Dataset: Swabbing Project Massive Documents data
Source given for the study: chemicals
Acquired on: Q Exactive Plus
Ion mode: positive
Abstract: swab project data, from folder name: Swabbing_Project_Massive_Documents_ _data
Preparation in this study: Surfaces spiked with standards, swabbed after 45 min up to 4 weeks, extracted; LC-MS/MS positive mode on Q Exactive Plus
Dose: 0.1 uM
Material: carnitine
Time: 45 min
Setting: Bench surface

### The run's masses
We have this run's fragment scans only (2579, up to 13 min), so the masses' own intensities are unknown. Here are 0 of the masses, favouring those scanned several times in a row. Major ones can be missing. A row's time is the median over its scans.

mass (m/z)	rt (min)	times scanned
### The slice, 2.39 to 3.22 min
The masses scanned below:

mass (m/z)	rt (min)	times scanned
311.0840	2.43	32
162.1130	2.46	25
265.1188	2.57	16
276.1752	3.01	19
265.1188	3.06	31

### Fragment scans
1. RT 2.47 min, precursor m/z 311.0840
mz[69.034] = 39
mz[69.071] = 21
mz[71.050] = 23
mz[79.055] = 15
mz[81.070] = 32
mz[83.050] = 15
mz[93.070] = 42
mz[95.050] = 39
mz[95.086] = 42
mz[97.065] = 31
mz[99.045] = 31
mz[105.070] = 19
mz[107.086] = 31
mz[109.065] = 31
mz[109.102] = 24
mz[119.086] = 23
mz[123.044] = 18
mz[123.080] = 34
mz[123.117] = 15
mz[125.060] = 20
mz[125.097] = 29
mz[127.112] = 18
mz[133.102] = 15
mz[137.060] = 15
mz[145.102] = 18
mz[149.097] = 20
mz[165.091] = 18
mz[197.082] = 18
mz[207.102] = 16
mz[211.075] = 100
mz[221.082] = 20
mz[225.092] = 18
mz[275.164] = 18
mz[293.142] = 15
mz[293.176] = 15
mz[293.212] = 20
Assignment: Best ion formula, uncertain: C12H15N4O4S+. This scan alone may not settle the call. (p = 0.55).
Fragment ions: m/z 225.092 C10H15N3OS+•; m/z 207.102 C10H13N3O2+•; m/z 165.091 C10H13O2+; m/z 149.097 C10H13O+; m/z 137.060 C8H9O2+; m/z 133.102 C10H13+; m/z 125.097 C8H13O+; m/z 125.060 C7H9O2+; m/z 123.117 C9H15+; m/z 123.080 C8H11O+; m/z 123.044 C7H7O2+; m/z 119.086 C9H11+; m/z 109.102 C8H13+; m/z 109.065 C7H9O+; m/z 107.086 C8H11+; m/z 105.070 C8H9+; m/z 99.045 C5H7O2+; m/z 97.065 C6H9O+; m/z 95.086 C7H11+; m/z 95.050 C6H7O+; m/z 93.070 C7H9+; m/z 83.050 C5H7O+; m/z 81.070 C6H9+; m/z 79.055 C6H7+; m/z 71.050 C4H7O+; m/z 69.071 C5H9+; m/z 69.034 C4H5O+

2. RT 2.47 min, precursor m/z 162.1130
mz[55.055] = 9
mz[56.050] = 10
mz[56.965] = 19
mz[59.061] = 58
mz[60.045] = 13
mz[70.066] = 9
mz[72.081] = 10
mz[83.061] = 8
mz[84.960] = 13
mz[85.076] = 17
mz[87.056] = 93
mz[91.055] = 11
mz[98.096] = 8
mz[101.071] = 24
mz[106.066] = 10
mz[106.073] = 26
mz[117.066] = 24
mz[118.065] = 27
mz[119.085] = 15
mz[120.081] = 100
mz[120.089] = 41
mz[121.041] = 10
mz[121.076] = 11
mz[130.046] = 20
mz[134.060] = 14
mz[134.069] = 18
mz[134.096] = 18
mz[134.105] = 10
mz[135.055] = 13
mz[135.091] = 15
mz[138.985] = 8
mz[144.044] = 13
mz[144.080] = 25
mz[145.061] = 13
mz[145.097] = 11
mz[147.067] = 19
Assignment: Best ion formula, uncertain: C7H16NO3+. Much of the strong signal is not assigned to this ion.

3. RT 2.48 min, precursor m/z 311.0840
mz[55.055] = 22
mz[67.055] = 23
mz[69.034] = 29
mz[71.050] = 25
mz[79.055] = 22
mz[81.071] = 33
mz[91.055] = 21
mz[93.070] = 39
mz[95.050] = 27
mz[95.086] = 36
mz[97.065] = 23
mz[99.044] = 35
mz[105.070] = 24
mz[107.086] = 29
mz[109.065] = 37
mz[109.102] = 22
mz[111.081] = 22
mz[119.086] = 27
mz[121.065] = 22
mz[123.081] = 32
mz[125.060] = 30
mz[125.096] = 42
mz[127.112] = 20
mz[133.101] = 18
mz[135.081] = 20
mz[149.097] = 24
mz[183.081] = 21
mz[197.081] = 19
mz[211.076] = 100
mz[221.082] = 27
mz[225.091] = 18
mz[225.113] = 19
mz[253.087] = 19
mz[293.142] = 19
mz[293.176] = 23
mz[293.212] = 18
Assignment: Best ion formula, uncertain: C12H15N4O4S+. This scan alone may not settle the call. (p = 0.63).
Fragment ions: m/z 253.087 C11H15N3O2S+•; m/z 149.097 C10H13O+; m/z 135.081 C9H11O+; m/z 133.101 C10H13+; m/z 125.096 C8H13O+; m/z 125.060 C7H9O2+; m/z 123.081 C8H11O+; m/z 121.065 C8H9O+; m/z 119.086 C9H11+; m/z 111.081 C7H11O+; m/z 109.102 C8H13+; m/z 109.065 C7H9O+; m/z 107.086 C8H11+; m/z 105.070 C8H9+; m/z 99.044 C5H7O2+; m/z 97.065 C6H9O+; m/z 95.086 C7H11+; m/z 95.050 C6H7O+; m/z 93.070 C7H9+; m/z 91.055 C7H7+; m/z 81.071 C6H9+; m/z 79.055 C6H7+; m/z 71.050 C4H7O+; m/z 69.034 C4H5O+; m/z 67.055 C5H7+; m/z 55.055 C4H7+

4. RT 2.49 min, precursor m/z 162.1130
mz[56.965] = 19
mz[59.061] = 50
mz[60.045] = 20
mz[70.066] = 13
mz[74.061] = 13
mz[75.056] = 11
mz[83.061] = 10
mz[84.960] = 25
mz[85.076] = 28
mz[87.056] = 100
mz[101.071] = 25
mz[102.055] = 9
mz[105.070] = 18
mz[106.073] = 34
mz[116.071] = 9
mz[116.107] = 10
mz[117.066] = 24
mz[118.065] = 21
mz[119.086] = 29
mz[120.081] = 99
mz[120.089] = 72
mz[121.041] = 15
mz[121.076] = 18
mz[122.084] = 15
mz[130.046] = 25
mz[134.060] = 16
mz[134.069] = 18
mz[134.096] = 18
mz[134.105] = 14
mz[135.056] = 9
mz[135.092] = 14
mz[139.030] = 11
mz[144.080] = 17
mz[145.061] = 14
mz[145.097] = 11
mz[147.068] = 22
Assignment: Best ion formula, uncertain: C7H16NO3+. Much of the strong signal is not assigned to this ion.

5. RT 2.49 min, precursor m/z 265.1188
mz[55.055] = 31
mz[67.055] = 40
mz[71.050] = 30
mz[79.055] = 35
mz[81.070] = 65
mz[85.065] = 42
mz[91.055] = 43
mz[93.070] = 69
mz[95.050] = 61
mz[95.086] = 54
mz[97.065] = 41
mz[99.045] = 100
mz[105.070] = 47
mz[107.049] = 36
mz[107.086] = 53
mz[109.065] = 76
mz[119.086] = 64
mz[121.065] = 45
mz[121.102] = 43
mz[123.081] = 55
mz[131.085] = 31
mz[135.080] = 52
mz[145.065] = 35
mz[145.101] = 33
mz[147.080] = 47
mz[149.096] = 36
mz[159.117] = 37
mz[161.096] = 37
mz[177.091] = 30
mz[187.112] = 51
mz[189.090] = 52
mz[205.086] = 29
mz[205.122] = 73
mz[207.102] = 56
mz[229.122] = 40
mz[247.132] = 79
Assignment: [M+H]+ of C13H16N2O4, probably Phenylacetylglutamine, NC(=O)CCC(NC(=O)Cc1ccccc1)C(=O)O. This scan alone may not settle the call. (p = 0.74).
Fragment ions: m/z 207.102 C12H15O3+; m/z 205.086 C12H13O3+; m/z 189.090 C12H13O2+; m/z 177.091 C11H13O2+; m/z 161.096 C11H13O+; m/z 159.117 C12H15+; m/z 149.096 C10H13O+; m/z 147.080 C10H11O+; m/z 145.101 C11H13+; m/z 145.065 C10H9O+; m/z 135.080 C9H11O+; m/z 131.085 C10H11+; m/z 123.081 C8H11O+; m/z 121.065 C8H9O+ (*C(=O)Cc1ccccc1); m/z 119.086 C9H11+; m/z 109.065 C7H9O+; m/z 107.086 C8H11+; m/z 107.049 C7H7O+; m/z 105.070 C8H9+; m/z 99.045 C5H7O2+; m/z 97.065 C6H9O+; m/z 95.086 C7H11+; m/z 95.050 C6H7O+; m/z 93.070 C7H9+ (*Cc1ccccc1); m/z 91.055 C7H7+ benzyl/tropylium; m/z 85.065 C5H9O+; m/z 81.070 C6H9+; m/z 79.055 C6H7+ (*c1ccccc1); m/z 71.050 C4H7O+; m/z 67.055 C5H7+; m/z 55.055 C4H7+
Chance of each structure for C13H16N2O4 [M+H]+: Phenylacetylglutamine, NC(=O)CCC(NC(=O)Cc1ccccc1)C(=O)O: 74%; NC(=O)CCC(NC(=O)C=CC1C=CC=C1)C(=O)O (in silico): 3%; other: 23%

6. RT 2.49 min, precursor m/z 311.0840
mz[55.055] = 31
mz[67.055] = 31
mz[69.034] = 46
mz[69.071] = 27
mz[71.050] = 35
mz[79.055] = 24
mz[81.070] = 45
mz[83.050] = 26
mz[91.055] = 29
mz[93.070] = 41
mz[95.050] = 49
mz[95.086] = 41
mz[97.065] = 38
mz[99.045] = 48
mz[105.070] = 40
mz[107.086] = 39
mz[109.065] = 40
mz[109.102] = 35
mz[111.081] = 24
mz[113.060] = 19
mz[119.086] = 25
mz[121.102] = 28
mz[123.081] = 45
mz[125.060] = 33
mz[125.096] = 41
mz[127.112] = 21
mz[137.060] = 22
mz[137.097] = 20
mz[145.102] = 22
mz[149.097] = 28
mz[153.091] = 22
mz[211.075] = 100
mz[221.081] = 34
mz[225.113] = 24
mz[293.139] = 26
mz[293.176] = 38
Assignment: Best ion formula, uncertain: C12H15N4O4S+. This scan alone may not settle the call. (p = 0.58).
Fragment ions: m/z 153.091 C9H13O2+; m/z 149.097 C10H13O+; m/z 137.097 C9H13O+; m/z 137.060 C8H9O2+; m/z 125.096 C8H13O+; m/z 125.060 C7H9O2+; m/z 123.081 C8H11O+; m/z 119.086 C9H11+; m/z 113.060 C6H9O2+; m/z 111.081 C7H11O+; m/z 109.102 C8H13+; m/z 109.065 C7H9O+; m/z 107.086 C8H11+; m/z 105.070 C8H9+; m/z 99.045 C5H7O2+; m/z 97.065 C6H9O+; m/z 95.086 C7H11+; m/z 95.050 C6H7O+; m/z 93.070 C7H9+; m/z 91.055 C7H7+; m/z 83.050 C5H7O+; m/z 81.070 C6H9+; m/z 79.055 C6H7+; m/z 71.050 C4H7O+; m/z 69.071 C5H9+; m/z 69.034 C4H5O+; m/z 67.055 C5H7+; m/z 55.055 C4H7+

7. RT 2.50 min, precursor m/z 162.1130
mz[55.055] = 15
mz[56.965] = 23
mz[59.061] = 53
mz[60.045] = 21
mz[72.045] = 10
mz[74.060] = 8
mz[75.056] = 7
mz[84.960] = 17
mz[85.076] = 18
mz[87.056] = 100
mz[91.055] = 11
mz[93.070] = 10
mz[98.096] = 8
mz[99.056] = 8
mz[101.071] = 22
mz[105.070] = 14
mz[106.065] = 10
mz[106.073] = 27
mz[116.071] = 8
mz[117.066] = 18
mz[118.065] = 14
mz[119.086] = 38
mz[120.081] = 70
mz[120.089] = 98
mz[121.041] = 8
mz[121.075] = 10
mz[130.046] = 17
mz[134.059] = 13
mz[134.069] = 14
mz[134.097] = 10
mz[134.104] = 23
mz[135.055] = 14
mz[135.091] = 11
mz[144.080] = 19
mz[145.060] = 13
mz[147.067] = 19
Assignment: Best ion formula, uncertain: C7H16NO3+. Much of the strong signal is not assigned to this ion.

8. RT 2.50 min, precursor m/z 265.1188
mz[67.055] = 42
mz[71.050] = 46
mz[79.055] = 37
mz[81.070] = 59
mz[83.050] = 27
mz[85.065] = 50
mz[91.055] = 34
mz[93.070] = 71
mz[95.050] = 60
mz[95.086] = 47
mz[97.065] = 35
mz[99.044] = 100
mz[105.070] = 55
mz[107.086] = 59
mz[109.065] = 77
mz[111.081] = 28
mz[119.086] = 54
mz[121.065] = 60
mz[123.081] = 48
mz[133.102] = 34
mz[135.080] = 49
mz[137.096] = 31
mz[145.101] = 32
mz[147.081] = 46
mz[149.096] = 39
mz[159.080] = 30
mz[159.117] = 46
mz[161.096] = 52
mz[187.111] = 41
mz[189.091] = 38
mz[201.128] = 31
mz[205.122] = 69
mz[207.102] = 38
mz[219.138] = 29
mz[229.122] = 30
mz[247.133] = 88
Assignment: [M+H]+ of C13H16N2O4, probably Phenylacetylglutamine, NC(=O)CCC(NC(=O)Cc1ccccc1)C(=O)O. This scan alone may not settle the call. (p = 0.74).
Fragment ions: m/z 207.102 C12H15O3+; m/z 189.091 C12H13O2+; m/z 161.096 C11H13O+; m/z 159.117 C12H15+; m/z 159.080 C11H11O+; m/z 149.096 C10H13O+; m/z 147.081 C10H11O+; m/z 145.101 C11H13+; m/z 137.096 C9H13O+; m/z 135.080 C9H11O+; m/z 133.102 C10H13+; m/z 123.081 C8H11O+; m/z 121.065 C8H9O+ (*C(=O)Cc1ccccc1); m/z 119.086 C9H11+; m/z 111.081 C7H11O+; m/z 109.065 C7H9O+; m/z 107.086 C8H11+; m/z 105.070 C8H9+; m/z 99.044 C5H7O2+; m/z 97.065 C6H9O+; m/z 95.086 C7H11+; m/z 95.050 C6H7O+; m/z 93.070 C7H9+ (*Cc1ccccc1); m/z 91.055 C7H7+ benzyl/tropylium; m/z 85.065 C5H9O+; m/z 83.050 C5H7O+; m/z 81.070 C6H9+; m/z 79.055 C6H7+ (*c1ccccc1); m/z 71.050 C4H7O+; m/z 67.055 C5H7+
Chance of each structure for C13H16N2O4 [M+H]+: Phenylacetylglutamine, NC(=O)CCC(NC(=O)Cc1ccccc1)C(=O)O: 74%; other: 26%

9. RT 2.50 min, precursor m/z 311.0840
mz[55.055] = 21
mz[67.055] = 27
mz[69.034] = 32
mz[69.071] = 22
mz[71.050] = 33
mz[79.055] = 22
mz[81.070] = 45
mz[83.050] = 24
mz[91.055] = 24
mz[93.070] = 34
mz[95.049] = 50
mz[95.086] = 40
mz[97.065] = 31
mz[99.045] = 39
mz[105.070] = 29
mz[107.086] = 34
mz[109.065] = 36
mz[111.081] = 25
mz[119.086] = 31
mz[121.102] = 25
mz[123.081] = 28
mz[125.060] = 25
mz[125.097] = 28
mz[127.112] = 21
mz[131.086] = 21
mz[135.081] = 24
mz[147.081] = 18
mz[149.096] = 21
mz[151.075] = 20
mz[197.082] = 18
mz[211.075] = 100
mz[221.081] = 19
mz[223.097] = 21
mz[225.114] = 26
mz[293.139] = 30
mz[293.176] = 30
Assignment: Best ion formula, uncertain: C12H15N4O4S+. This scan alone may not settle the call. (p = 0.58).
Fragment ions: m/z 151.075 C9H11O2+; m/z 149.096 C10H13O+; m/z 147.081 C10H11O+; m/z 135.081 C9H11O+; m/z 131.086 C10H11+; m/z 125.097 C8H13O+; m/z 125.060 C7H9O2+; m/z 123.081 C8H11O+; m/z 119.086 C9H11+; m/z 111.081 C7H11O+; m/z 109.065 C7H9O+; m/z 107.086 C8H11+; m/z 105.070 C8H9+; m/z 99.045 C5H7O2+; m/z 97.065 C6H9O+; m/z 95.086 C7H11+; m/z 95.049 C6H7O+; m/z 93.070 C7H9+; m/z 91.055 C7H7+; m/z 83.050 C5H7O+; m/z 81.070 C6H9+; m/z 79.055 C6H7+; m/z 71.050 C4H7O+; m/z 69.071 C5H9+; m/z 69.034 C4H5O+; m/z 67.055 C5H7+; m/z 55.055 C4H7+

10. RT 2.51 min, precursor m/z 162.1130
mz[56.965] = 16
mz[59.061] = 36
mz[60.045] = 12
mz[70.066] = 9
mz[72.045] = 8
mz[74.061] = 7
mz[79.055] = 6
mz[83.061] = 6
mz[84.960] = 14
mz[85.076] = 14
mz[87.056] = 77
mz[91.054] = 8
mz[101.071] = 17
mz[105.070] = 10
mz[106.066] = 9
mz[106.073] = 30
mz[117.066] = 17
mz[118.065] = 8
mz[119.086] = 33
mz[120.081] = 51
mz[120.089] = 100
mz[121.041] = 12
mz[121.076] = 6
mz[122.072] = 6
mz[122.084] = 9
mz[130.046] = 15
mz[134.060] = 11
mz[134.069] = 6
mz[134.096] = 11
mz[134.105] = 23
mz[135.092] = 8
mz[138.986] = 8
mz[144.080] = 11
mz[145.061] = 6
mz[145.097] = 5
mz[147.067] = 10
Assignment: Best ion formula, uncertain: C7H16NO3+. Much of the strong signal is not assigned to this ion.

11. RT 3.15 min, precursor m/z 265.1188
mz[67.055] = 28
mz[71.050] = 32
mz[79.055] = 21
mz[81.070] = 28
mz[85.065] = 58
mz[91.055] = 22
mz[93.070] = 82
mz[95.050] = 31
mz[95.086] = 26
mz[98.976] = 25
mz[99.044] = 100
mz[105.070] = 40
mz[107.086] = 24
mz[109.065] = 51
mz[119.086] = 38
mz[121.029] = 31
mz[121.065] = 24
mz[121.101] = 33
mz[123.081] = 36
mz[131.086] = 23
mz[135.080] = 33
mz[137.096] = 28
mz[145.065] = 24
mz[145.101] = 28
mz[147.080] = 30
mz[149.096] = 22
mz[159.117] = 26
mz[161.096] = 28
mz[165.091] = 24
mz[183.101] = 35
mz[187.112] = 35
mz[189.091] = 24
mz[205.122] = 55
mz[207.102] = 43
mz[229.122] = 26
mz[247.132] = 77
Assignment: Best structure, with high confidence: Phenylacetylglutamine, NC(=O)CCC(NC(=O)Cc1ccccc1)C(=O)O (C13H16N2O4, [M+H]+). This scan alone may not settle the call. (p = 0.93).
Fragment ions: m/z 207.102 C12H15O3+; m/z 189.091 C12H13O2+; m/z 183.101 C10H15O3+; m/z 165.091 C10H13O2+; m/z 161.096 C11H13O+; m/z 159.117 C12H15+; m/z 149.096 C10H13O+; m/z 147.080 C10H11O+; m/z 145.101 C11H13+; m/z 145.065 C10H9O+; m/z 137.096 C9H13O+; m/z 135.080 C9H11O+; m/z 131.086 C10H11+; m/z 123.081 C8H11O+; m/z 121.065 C8H9O+ (*C(=O)Cc1ccccc1); m/z 121.029 C7H5O2+; m/z 119.086 C9H11+; m/z 109.065 C7H9O+; m/z 107.086 C8H11+; m/z 105.070 C8H9+; m/z 99.044 C5H7O2+; m/z 95.086 C7H11+; m/z 95.050 C6H7O+; m/z 93.070 C7H9+ (*Cc1ccccc1); m/z 91.055 C7H7+ benzyl/tropylium; m/z 85.065 C5H9O+; m/z 81.070 C6H9+; m/z 79.055 C6H7+ (*c1ccccc1); m/z 71.050 C4H7O+; m/z 67.055 C5H7+
Chance of each structure for C13H16N2O4 [M+H]+: Phenylacetylglutamine, NC(=O)CCC(NC(=O)Cc1ccccc1)C(=O)O: 93%; other: 7%

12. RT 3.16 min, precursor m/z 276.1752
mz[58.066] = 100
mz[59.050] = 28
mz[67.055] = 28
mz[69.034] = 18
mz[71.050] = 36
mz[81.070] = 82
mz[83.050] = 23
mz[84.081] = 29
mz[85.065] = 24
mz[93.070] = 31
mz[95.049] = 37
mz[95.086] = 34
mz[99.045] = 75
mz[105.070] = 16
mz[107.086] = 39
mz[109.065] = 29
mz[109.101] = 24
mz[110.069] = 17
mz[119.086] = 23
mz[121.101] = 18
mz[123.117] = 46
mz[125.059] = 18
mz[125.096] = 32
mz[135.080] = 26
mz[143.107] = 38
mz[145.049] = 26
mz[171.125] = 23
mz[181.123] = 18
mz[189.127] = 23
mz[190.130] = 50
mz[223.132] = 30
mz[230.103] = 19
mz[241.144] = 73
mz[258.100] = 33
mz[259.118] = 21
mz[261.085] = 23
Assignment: Best ion formula, uncertain: C20H22N+. The call may need more than this one scan.

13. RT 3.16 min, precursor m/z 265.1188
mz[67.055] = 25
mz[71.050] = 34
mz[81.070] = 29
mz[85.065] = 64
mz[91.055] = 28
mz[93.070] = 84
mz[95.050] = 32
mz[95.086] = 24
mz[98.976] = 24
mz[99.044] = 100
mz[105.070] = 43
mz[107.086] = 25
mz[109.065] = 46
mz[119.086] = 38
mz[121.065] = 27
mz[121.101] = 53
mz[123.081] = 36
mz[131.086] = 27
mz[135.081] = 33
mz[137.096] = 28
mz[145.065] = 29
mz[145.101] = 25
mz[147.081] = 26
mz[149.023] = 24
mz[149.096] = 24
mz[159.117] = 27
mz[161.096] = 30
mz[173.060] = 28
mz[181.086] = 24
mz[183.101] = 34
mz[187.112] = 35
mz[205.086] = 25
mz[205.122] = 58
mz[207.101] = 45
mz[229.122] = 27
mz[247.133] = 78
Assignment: Best structure, with high confidence: Phenylacetylglutamine, NC(=O)CCC(NC(=O)Cc1ccccc1)C(=O)O (C13H16N2O4, [M+H]+). This scan alone may not settle the call. (p = 0.93).
Fragment ions: m/z 207.101 C12H15O3+; m/z 205.086 C12H13O3+; m/z 183.101 C10H15O3+; m/z 181.086 C10H13O3+; m/z 173.060 C11H9O2+; m/z 161.096 C11H13O+; m/z 159.117 C12H15+; m/z 149.096 C10H13O+; m/z 149.023 C8H5O3+; m/z 147.081 C10H11O+; m/z 145.101 C11H13+; m/z 145.065 C10H9O+; m/z 137.096 C9H13O+; m/z 135.081 C9H11O+; m/z 131.086 C10H11+; m/z 123.081 C8H11O+; m/z 121.065 C8H9O+ (*C(=O)Cc1ccccc1); m/z 119.086 C9H11+; m/z 109.065 C7H9O+; m/z 107.086 C8H11+; m/z 105.070 C8H9+; m/z 99.044 C5H7O2+; m/z 95.086 C7H11+; m/z 95.050 C6H7O+; m/z 93.070 C7H9+ (*Cc1ccccc1); m/z 91.055 C7H7+ benzyl/tropylium; m/z 85.065 C5H9O+; m/z 81.070 C6H9+; m/z 71.050 C4H7O+; m/z 67.055 C5H7+
Chance of each structure for C13H16N2O4 [M+H]+: Phenylacetylglutamine, NC(=O)CCC(NC(=O)Cc1ccccc1)C(=O)O: 93%; other: 7%

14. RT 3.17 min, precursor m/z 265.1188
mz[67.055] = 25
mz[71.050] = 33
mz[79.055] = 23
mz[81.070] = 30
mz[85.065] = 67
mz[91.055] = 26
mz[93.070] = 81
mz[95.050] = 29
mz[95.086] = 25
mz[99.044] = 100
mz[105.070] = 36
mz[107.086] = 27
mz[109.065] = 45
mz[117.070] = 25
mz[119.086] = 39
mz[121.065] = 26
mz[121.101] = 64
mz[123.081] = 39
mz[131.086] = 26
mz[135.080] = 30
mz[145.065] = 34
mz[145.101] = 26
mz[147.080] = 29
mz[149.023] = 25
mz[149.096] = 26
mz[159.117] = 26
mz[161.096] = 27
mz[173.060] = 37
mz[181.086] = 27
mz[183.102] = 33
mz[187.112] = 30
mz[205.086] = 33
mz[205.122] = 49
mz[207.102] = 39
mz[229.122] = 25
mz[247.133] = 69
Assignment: Best structure, with high confidence: Phenylacetylglutamine, NC(=O)CCC(NC(=O)Cc1ccccc1)C(=O)O (C13H16N2O4, [M+H]+). (p = 0.93). Class: Carboxylic acids and derivatives. This scan alone may not settle the call.
Fragment ions: m/z 207.102 C12H15O3+; m/z 205.086 C12H13O3+; m/z 183.102 C10H15O3+; m/z 181.086 C10H13O3+; m/z 173.060 C11H9O2+; m/z 161.096 C11H13O+; m/z 159.117 C12H15+; m/z 149.096 C10H13O+; m/z 149.023 C8H5O3+; m/z 147.080 C10H11O+; m/z 145.101 C11H13+; m/z 145.065 C10H9O+; m/z 135.080 C9H11O+; m/z 131.086 C10H11+; m/z 123.081 C8H11O+; m/z 121.065 C8H9O+ (*C(=O)Cc1ccccc1); m/z 119.086 C9H11+; m/z 117.070 C9H9+; m/z 109.065 C7H9O+; m/z 107.086 C8H11+; m/z 105.070 C8H9+; m/z 99.044 C5H7O2+; m/z 95.086 C7H11+; m/z 95.050 C6H7O+; m/z 93.070 C7H9+ (*Cc1ccccc1); m/z 91.055 C7H7+ benzyl/tropylium; m/z 85.065 C5H9O+; m/z 81.070 C6H9+; m/z 79.055 C6H7+ (*c1ccccc1); m/z 71.050 C4H7O+; m/z 67.055 C5H7+
Chance of each structure for C13H16N2O4 [M+H]+: Phenylacetylglutamine, NC(=O)CCC(NC(=O)Cc1ccccc1)C(=O)O: 93%; other: 7%

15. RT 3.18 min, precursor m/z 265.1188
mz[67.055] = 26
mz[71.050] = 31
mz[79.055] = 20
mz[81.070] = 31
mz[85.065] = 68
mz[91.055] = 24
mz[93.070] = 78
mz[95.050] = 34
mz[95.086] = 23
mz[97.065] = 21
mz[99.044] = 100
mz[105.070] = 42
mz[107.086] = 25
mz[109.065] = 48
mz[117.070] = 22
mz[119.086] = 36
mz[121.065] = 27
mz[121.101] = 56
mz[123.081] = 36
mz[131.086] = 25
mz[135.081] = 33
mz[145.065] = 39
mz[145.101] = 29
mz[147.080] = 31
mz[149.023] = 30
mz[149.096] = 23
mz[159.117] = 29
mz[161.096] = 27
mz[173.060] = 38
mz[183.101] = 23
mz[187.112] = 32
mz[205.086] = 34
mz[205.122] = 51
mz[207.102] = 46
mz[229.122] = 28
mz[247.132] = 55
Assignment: Best structure, with high confidence: Phenylacetylglutamine, NC(=O)CCC(NC(=O)Cc1ccccc1)C(=O)O (C13H16N2O4, [M+H]+). This scan alone may not settle the call. (p = 0.93).
Fragment ions: m/z 207.102 C12H15O3+; m/z 205.086 C12H13O3+; m/z 183.101 C10H15O3+; m/z 173.060 C11H9O2+; m/z 161.096 C11H13O+; m/z 159.117 C12H15+; m/z 149.096 C10H13O+; m/z 149.023 C8H5O3+; m/z 147.080 C10H11O+; m/z 145.101 C11H13+; m/z 145.065 C10H9O+; m/z 135.081 C9H11O+; m/z 131.086 C10H11+; m/z 123.081 C8H11O+; m/z 121.065 C8H9O+ (*C(=O)Cc1ccccc1); m/z 119.086 C9H11+; m/z 117.070 C9H9+; m/z 109.065 C7H9O+; m/z 107.086 C8H11+; m/z 105.070 C8H9+; m/z 99.044 C5H7O2+; m/z 97.065 C6H9O+; m/z 95.086 C7H11+; m/z 95.050 C6H7O+; m/z 93.070 C7H9+ (*Cc1ccccc1); m/z 91.055 C7H7+ benzyl/tropylium; m/z 85.065 C5H9O+; m/z 81.070 C6H9+; m/z 79.055 C6H7+ (*c1ccccc1); m/z 71.050 C4H7O+; m/z 67.055 C5H7+
Chance of each structure for C13H16N2O4 [M+H]+: Phenylacetylglutamine, NC(=O)CCC(NC(=O)Cc1ccccc1)C(=O)O: 93%; other: 7%

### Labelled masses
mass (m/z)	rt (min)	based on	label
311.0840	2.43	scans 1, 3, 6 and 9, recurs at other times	tentatively C12H15N4O4S+ (perhaps background, or a peak's tail)
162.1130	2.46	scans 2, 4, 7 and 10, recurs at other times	tentatively C7H16NO3+ (the spectrum may be mixed) (perhaps background, or a peak's tail)
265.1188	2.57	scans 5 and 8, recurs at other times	likely Phenylacetylglutamine, C13H16N2O4 [M+H]+ (perhaps background, or a peak's tail)
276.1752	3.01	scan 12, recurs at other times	tentatively C20H22N+ (perhaps background, or a peak's tail)
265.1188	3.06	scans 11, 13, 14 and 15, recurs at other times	likely Phenylacetylglutamine, C13H16N2O4 [M+H]+ (perhaps background, or a peak's tail)